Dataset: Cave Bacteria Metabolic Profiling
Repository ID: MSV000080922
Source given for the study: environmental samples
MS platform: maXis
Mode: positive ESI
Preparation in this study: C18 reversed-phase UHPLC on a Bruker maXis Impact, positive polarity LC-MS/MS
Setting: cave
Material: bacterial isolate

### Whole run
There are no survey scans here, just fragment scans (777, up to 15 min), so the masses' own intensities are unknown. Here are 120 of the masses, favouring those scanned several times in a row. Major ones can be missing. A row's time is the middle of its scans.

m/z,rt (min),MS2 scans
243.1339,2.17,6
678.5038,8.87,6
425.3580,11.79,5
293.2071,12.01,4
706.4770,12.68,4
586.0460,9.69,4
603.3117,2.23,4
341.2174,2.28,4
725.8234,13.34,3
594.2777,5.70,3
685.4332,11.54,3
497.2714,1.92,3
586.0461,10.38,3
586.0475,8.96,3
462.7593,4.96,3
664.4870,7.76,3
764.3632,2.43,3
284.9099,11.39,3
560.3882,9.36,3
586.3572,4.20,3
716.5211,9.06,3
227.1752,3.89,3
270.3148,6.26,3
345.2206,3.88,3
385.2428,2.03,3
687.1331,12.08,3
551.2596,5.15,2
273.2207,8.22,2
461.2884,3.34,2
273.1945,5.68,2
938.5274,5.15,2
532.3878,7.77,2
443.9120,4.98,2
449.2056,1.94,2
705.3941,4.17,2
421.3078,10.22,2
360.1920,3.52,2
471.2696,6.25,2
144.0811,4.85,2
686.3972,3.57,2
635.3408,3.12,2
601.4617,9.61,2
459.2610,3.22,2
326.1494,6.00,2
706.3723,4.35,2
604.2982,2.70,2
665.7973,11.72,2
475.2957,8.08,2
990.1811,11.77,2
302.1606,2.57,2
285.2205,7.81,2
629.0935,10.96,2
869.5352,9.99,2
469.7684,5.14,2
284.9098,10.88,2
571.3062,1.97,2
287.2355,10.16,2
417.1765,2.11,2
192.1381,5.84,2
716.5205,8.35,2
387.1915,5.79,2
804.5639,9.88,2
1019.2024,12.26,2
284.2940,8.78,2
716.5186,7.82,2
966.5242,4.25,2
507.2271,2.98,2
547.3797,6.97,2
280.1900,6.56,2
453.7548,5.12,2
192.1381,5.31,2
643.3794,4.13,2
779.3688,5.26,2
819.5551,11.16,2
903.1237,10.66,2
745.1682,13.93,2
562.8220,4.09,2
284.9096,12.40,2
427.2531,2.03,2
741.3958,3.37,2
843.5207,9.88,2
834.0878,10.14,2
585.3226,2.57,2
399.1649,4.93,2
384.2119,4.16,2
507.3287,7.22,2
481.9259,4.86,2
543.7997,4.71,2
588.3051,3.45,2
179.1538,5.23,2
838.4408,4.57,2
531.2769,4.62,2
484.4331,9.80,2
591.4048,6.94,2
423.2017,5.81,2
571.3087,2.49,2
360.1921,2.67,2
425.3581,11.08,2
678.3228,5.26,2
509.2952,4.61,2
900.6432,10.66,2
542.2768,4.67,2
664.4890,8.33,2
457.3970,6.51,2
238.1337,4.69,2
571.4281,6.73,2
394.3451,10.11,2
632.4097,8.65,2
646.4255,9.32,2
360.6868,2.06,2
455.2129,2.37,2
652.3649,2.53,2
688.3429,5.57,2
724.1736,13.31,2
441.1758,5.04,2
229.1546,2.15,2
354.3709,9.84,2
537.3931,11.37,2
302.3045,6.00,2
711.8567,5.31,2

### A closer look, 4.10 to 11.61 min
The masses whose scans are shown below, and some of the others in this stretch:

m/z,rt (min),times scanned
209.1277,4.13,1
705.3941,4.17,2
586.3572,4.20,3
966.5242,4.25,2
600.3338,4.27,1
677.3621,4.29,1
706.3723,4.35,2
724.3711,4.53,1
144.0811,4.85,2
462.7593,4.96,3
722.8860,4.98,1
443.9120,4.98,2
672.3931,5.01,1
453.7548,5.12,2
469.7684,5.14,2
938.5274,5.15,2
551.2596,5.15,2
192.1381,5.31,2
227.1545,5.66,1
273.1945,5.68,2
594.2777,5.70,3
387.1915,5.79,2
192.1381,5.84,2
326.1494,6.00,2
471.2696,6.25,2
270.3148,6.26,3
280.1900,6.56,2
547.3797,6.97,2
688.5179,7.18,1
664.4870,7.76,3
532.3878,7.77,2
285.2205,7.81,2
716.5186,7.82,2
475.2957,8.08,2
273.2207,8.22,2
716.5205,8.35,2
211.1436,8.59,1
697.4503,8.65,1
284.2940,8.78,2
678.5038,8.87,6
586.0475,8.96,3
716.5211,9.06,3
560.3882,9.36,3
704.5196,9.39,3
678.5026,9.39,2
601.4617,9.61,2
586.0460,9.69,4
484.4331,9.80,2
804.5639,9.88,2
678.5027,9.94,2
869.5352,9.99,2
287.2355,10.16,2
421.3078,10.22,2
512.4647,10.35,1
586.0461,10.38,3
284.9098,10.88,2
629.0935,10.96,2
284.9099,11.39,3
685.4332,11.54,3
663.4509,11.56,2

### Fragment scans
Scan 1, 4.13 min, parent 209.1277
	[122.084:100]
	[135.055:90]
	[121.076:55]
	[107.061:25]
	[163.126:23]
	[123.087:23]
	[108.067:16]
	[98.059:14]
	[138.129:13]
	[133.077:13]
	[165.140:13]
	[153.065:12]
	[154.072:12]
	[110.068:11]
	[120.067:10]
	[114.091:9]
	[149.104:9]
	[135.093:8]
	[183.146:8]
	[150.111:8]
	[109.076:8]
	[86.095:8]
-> Ion formula probably C11H17N2O2+. Confidence 0.84.
Fragment ions:
165.140: C10H17N2+ loss of CO2
153.065: C7H9N2O2+ loss of C4H8
138.129: C9H16N+ loss of C2HNO2
135.093: C8H11N2+ loss of C3H6O2
135.055: C7H7N2O+ loss of C4H10O
133.077: C8H9N2+ loss of C3H8O2
121.076: C7H9N2+ loss of C4H8O2
114.091: C6H12NO+ loss of C5H5NO
109.076: C6H9N2+ loss of C5H8O2
107.061: C6H7N2+ loss of C5H10O2
98.059: C5H8NO+ loss of C6H9NO
86.095: C5H12N+ loss of C6H5NO2

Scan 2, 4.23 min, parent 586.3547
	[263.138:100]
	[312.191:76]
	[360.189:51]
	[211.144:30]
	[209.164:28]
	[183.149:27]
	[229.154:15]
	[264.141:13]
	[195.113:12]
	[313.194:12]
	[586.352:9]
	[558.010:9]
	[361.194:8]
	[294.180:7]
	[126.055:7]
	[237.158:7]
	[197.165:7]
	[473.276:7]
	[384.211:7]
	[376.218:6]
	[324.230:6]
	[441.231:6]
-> Ion C31H48N5O6+, likely [M+H]+ of C31H47N5O6; structure open. A better scan would help confirm this. Confidence 0.91.
Fragment ions:
384.211: C18H30N3O6+
376.218: C15H30N5O6+
229.154: C11H21N2O3+
211.144: C11H19N2O2+
209.164: C12H21N2O+
197.165: C11H21N2O+
195.113: C10H15N2O2+
183.149: C10H19N2O+
126.055: C6H8NO2+

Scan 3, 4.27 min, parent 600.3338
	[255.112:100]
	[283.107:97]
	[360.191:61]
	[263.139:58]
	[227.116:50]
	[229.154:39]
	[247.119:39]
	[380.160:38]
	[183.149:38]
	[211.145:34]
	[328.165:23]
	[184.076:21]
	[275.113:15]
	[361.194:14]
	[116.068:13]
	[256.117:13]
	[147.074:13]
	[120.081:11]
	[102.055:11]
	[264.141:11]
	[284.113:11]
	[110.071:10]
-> Ion C31H46N5O7+, likely [M+H]+ of C31H45N5O7; structure open. A better scan would help confirm this. Confidence 0.88.
Fragment ions:
283.107: C16H15N2O3+
263.139: C14H19N2O3+
255.112: C15H15N2O2+
229.154: C11H21N2O3+
211.145: C11H19N2O2+
184.076: C12H10NO+
183.149: C10H19N2O+
120.081: C8H10N+
110.071: C5H8N3+
102.055: C4H8NO2+

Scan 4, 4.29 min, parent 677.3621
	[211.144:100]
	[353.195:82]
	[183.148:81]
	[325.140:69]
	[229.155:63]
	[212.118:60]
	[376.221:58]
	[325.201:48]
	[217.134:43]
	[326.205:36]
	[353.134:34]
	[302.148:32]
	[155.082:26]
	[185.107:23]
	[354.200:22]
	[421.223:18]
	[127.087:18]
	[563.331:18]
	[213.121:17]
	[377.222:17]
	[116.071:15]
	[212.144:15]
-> Ion C36H49N6O7+, likely [M+H]+ of C36H48N6O7; structure open. Confidence 0.90. Class: Polypeptides. A better scan would help confirm this.
Fragment ions:
229.155: C11H21N2O3+
217.134: C13H17N2O+
212.118: C13H14N3+
211.144: C11H19N2O2+
185.107: C12H13N2+
183.148: C10H19N2O+
155.082: C7H11N2O2+
127.087: C6H11N2O+
116.071: C5H10NO2+

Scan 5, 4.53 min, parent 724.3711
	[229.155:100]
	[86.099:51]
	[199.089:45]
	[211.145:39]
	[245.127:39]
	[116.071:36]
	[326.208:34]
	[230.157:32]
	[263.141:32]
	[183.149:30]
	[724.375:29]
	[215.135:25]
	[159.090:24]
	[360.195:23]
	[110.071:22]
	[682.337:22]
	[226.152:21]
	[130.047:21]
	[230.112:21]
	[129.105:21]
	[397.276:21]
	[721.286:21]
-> By mass alone: 116.071 C5H10NO2+.

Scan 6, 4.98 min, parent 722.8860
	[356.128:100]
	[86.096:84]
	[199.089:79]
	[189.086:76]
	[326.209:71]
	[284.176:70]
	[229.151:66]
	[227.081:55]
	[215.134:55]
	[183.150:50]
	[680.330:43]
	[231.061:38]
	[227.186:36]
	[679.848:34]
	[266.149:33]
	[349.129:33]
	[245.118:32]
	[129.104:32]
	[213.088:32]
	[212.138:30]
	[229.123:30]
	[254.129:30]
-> By mass alone: 129.104 C6H13N2O+, 86.096 C5H12N+.

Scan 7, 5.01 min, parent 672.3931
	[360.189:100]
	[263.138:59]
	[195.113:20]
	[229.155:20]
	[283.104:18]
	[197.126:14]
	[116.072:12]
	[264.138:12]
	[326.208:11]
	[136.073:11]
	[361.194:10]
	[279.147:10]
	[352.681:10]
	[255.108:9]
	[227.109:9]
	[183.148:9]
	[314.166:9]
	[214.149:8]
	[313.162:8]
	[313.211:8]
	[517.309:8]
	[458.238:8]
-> By mass alone: 116.072 C5H10NO2+.

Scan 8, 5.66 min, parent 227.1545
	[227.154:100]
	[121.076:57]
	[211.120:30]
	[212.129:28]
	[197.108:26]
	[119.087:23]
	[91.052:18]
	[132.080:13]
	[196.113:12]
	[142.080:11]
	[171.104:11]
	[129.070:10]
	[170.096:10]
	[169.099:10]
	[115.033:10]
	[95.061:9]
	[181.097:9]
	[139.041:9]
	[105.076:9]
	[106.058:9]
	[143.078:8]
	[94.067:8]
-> Ion formula probably C15H19N2+.

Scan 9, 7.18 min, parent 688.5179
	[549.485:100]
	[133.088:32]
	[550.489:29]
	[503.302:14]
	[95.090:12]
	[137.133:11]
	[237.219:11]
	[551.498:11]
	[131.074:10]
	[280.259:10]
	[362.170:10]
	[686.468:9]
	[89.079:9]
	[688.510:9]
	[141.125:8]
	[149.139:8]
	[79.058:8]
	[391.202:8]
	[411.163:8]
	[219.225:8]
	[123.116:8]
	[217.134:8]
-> By mass alone: 149.139 C5H17N4O+, 137.133 C10H17+.

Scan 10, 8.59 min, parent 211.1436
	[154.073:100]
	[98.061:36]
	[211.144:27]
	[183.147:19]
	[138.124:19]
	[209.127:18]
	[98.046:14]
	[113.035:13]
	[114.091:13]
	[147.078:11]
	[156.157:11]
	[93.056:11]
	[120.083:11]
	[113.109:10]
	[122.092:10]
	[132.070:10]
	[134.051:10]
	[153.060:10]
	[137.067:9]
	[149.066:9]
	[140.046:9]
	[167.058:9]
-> [M+H]+ of C11H18N2O2; a weak lead is Cyclo(proline-leucine), CC(C)CC1NC(=O)C2CCCN2C1=O or something close to it. A better scan would help confirm this. Confidence 0.53.
Fragment ions:
211.144: C11H19N2O2+ (precursor)
120.083: C8H10N+ loss of C3H9NO2
114.091: C6H12NO+ loss of C5H7NO
113.109: C6H13N2+ loss of C5H6O2
113.035: C4H5N2O2+ loss of C7H14
98.061: C5H8NO+ loss of C6H11NO

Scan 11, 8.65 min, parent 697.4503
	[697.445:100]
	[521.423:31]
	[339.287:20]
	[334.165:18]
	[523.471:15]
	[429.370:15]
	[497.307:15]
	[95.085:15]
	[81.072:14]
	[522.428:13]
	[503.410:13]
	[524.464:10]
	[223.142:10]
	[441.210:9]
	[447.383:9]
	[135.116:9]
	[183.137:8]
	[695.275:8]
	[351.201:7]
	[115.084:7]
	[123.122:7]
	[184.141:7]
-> Losses from the precursor: C6H8O6 to 521.423. Tentative formulas, best first: C38H65O11+ 0.23.

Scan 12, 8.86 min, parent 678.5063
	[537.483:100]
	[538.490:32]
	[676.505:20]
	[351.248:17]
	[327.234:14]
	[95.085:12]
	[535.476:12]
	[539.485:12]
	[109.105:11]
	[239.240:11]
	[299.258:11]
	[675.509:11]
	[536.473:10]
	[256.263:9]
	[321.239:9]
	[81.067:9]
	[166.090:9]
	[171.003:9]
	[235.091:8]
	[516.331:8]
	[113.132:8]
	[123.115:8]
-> Lipid: PE 31:0 (C36H72NO8P, [M+H]+).
Fragment ions:
535.476: C34H63O4+
327.234: C22H31O2+
321.239: C20H33O3+
299.258: C18H35O3+
256.263: C16H34NO+
113.132: C8H17+
95.085: C7H11+

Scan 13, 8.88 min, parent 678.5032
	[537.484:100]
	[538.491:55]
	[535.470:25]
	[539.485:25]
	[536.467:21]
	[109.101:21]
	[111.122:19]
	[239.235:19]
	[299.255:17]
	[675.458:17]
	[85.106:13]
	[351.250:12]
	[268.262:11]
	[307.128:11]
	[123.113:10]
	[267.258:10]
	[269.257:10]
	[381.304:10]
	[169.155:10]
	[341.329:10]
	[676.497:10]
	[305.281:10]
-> phosphatidylethanolamine; PE 31:0; C36H72NO8P; [M+H]+.
Fragment ions:
536.467: C33H62NO4+
381.304: C23H41O4+
351.250: C21H35O4+
305.281: C21H37O+
299.255: C18H35O3+
268.262: C17H34NO+
239.235: C16H31O+
109.101: C8H13+

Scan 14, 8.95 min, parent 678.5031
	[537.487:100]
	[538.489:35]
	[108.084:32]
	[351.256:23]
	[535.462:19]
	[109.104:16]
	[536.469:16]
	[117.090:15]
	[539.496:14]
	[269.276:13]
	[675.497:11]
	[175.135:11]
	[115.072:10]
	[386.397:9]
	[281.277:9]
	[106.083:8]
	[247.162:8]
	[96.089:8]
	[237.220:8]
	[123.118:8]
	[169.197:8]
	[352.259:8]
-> Fragments are those of a phosphatidylethanolamine. Mass fits PE 31:0, C36H72NO8P, as [M+H]+. Sum composition; the individual chains are not resolved.
Fragment ions:
537.487: C34H65O4+ loss of C2H8NO4P
536.469: C33H62NO4+
386.397: C24H52NO2+
351.256: C21H35O4+
237.220: C16H29O+
123.118: C9H15+
117.090: C6H13O2+

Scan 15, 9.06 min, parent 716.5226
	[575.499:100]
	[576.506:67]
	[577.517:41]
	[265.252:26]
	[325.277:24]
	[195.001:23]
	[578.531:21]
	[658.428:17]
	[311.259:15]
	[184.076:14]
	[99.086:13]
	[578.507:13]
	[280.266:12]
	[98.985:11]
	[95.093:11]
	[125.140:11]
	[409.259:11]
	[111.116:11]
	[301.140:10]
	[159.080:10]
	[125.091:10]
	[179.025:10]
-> The ion is C39H75NO8P+. Confidence 0.98. Class: Glycerophospholipids.
Fragment ions:
311.259: C19H35O3+
301.140: C11H26O7P+
280.266: C18H34NO+
265.252: C18H33O+
184.076: C12H10NO+
159.080: C11H11O+
111.116: C8H15+
98.985: H4O4P+

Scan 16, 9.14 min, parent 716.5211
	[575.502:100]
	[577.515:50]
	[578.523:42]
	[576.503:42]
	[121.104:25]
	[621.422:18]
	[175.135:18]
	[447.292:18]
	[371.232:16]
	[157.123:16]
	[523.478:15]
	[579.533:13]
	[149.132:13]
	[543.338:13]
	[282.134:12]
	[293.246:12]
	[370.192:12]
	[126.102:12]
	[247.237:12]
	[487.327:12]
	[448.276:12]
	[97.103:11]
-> PE 34:2, C39H74NO8P, [M+H]+; phosphatidylethanolamine by its class-specific fragments. Sum composition; the individual chains are not resolved.
Fragment ions:
621.422: C36H62O6P+
575.502: C37H67O4+ loss of C2H8NO4P
523.478: C33H63O4+ loss of C6H12NO4P
371.232: C20H36O4P+
293.246: C19H33O2+
282.134: C14H20NO5+
157.123: C9H17O2+
149.132: C11H17+

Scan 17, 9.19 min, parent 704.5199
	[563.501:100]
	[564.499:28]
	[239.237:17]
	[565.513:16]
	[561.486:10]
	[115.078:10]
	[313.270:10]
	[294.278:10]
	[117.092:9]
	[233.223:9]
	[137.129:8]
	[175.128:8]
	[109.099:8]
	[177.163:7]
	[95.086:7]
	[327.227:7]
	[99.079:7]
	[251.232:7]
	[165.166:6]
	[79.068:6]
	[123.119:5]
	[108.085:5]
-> Fragments are those of a phosphatidylethanolamine. Mass fits PE 33:1, C38H74NO8P, as [M+H]+. Sum composition; the individual chains are not resolved.
Fragment ions:
564.499: C35H66NO4+ loss of C3H9O4P
563.501: C36H67O4+ loss of C2H8NO4P
294.278: C19H36NO+
239.237: C16H31O+
177.163: C13H21+
117.092: C6H13O2+
99.079: C6H11O+
95.086: C7H11+

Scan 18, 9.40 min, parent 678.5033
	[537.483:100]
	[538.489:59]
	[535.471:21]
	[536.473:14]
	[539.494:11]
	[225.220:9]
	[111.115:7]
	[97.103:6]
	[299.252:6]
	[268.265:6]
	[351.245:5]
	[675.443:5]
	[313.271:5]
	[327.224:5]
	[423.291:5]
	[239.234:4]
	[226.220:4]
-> Fragments are those of a phosphatidylethanolamine. Mass fits PE 31:0, C36H72NO8P, as [M+H]+.
Fragment ions:
535.471: C34H63O4+
313.271: C19H37O3+
268.265: C17H34NO+
239.234: C16H31O+
225.220: C15H29O+

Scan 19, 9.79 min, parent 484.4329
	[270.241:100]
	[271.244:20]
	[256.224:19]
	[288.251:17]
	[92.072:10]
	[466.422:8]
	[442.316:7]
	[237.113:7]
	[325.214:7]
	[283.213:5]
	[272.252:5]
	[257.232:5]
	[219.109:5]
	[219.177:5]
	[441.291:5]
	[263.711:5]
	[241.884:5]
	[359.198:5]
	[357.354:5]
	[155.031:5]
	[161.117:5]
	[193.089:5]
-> Tentative formulas, best first: C29H58NO4+ 0.79. Top candidate: [M+H]+ of C29H57NO4. Assuming C29H58NO4+: assigned product ions: 466.422 C29H56NO3+, 357.354 C26H45+, 288.251 C16H34NO3+, 270.241 C16H32NO2+, 161.117 C8H17O3+, 92.072 C3H10NO2+.

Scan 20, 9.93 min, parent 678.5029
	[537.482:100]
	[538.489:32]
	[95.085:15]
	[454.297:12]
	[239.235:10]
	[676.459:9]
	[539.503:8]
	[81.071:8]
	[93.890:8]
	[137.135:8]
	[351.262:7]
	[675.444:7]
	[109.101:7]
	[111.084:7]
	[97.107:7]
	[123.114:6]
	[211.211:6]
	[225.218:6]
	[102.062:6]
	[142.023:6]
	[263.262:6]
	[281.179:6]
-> Lipid: PE 31:0 (C36H72NO8P, [M+H]+).
Fragment ions:
539.503: C34H67O4+ loss of C2H6NO4P
454.297: C21H45NO7P+
239.235: C16H31O+
109.101: C8H13+
95.085: C7H11+
81.071: C6H9+

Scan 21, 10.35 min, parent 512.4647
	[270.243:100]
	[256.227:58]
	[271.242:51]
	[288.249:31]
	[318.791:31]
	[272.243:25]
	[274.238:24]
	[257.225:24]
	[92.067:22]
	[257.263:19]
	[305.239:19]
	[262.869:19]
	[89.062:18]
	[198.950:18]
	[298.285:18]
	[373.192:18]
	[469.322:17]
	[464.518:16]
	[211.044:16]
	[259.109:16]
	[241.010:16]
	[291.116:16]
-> Ion formula probably C31H62NO4+. Some main peaks are unassigned, so the spectrum may be mixed.

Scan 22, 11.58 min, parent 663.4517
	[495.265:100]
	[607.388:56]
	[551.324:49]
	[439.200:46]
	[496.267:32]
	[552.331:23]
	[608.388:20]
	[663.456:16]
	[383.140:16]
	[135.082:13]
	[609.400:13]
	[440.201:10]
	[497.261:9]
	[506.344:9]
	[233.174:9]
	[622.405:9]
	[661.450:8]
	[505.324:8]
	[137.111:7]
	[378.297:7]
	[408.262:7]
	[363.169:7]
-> The ion is C42H64O4P+. Confidence 0.99. Class: Organic phosphoric acids and derivatives.
Fragment ions:
609.400: C38H58O4P+ loss of C4H6
607.388: C38H56O4P+ loss of C4H8
551.324: C34H48O4P+ loss of C8H16
495.265: C30H40O4P+ loss of C12H24
439.200: C26H32O4P+
383.140: C22H24O4P+
363.169: C20H28O4P+
135.082: C9H11O+

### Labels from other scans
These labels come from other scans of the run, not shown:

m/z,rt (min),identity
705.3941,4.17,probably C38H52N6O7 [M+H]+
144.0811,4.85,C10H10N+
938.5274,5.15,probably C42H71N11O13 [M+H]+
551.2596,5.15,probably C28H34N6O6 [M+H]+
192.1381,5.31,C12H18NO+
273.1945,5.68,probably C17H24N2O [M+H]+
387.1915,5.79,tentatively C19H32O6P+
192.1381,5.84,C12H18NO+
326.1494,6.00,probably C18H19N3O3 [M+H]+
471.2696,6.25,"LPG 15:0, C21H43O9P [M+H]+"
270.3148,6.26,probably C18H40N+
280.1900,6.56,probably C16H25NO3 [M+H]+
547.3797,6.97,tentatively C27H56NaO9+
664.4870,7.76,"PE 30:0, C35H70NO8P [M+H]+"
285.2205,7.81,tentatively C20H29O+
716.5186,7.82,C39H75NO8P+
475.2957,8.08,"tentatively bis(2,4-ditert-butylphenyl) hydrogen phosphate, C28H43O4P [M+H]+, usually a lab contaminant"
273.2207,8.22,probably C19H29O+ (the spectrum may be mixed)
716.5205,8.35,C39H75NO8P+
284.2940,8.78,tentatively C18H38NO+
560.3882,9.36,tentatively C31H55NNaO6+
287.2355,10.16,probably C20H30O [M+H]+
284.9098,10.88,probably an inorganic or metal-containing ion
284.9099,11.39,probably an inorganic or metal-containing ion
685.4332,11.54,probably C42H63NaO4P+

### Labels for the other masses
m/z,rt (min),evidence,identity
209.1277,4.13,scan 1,tentatively C11H17N2O2+
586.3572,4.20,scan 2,probably C31H47N5O6 [M+H]+
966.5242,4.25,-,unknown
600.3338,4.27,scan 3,probably C31H45N5O7 [M+H]+
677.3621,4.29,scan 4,probably C36H48N6O7 [M+H]+
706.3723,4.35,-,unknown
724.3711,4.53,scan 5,unknown
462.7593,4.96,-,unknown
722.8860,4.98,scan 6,unknown
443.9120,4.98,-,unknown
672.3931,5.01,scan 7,unknown
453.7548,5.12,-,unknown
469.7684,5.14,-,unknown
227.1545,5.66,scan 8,tentatively C15H19N2+
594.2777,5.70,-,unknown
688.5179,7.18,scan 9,unknown
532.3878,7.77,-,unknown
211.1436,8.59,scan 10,"tentatively Cyclo(proline-leucine) or an isomer, C11H18N2O2 [M+H]+"
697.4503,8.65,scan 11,unknown
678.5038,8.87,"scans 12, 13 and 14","PE 31:0, C36H72NO8P [M+H]+"
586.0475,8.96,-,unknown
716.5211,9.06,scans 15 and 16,"PE 34:2, C39H74NO8P [M+H]+"
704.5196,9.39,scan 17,"PE 33:1, C38H74NO8P [M+H]+"
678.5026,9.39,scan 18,"PE 31:0, C36H72NO8P [M+H]+"
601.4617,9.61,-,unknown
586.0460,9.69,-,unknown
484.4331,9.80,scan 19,unknown
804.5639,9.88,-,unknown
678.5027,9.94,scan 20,"PE 31:0, C36H72NO8P [M+H]+"
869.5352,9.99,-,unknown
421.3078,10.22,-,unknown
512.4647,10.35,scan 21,tentatively C31H62NO4+ (the spectrum may be mixed)
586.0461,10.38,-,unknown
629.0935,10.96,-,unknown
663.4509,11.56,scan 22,C42H64O4P+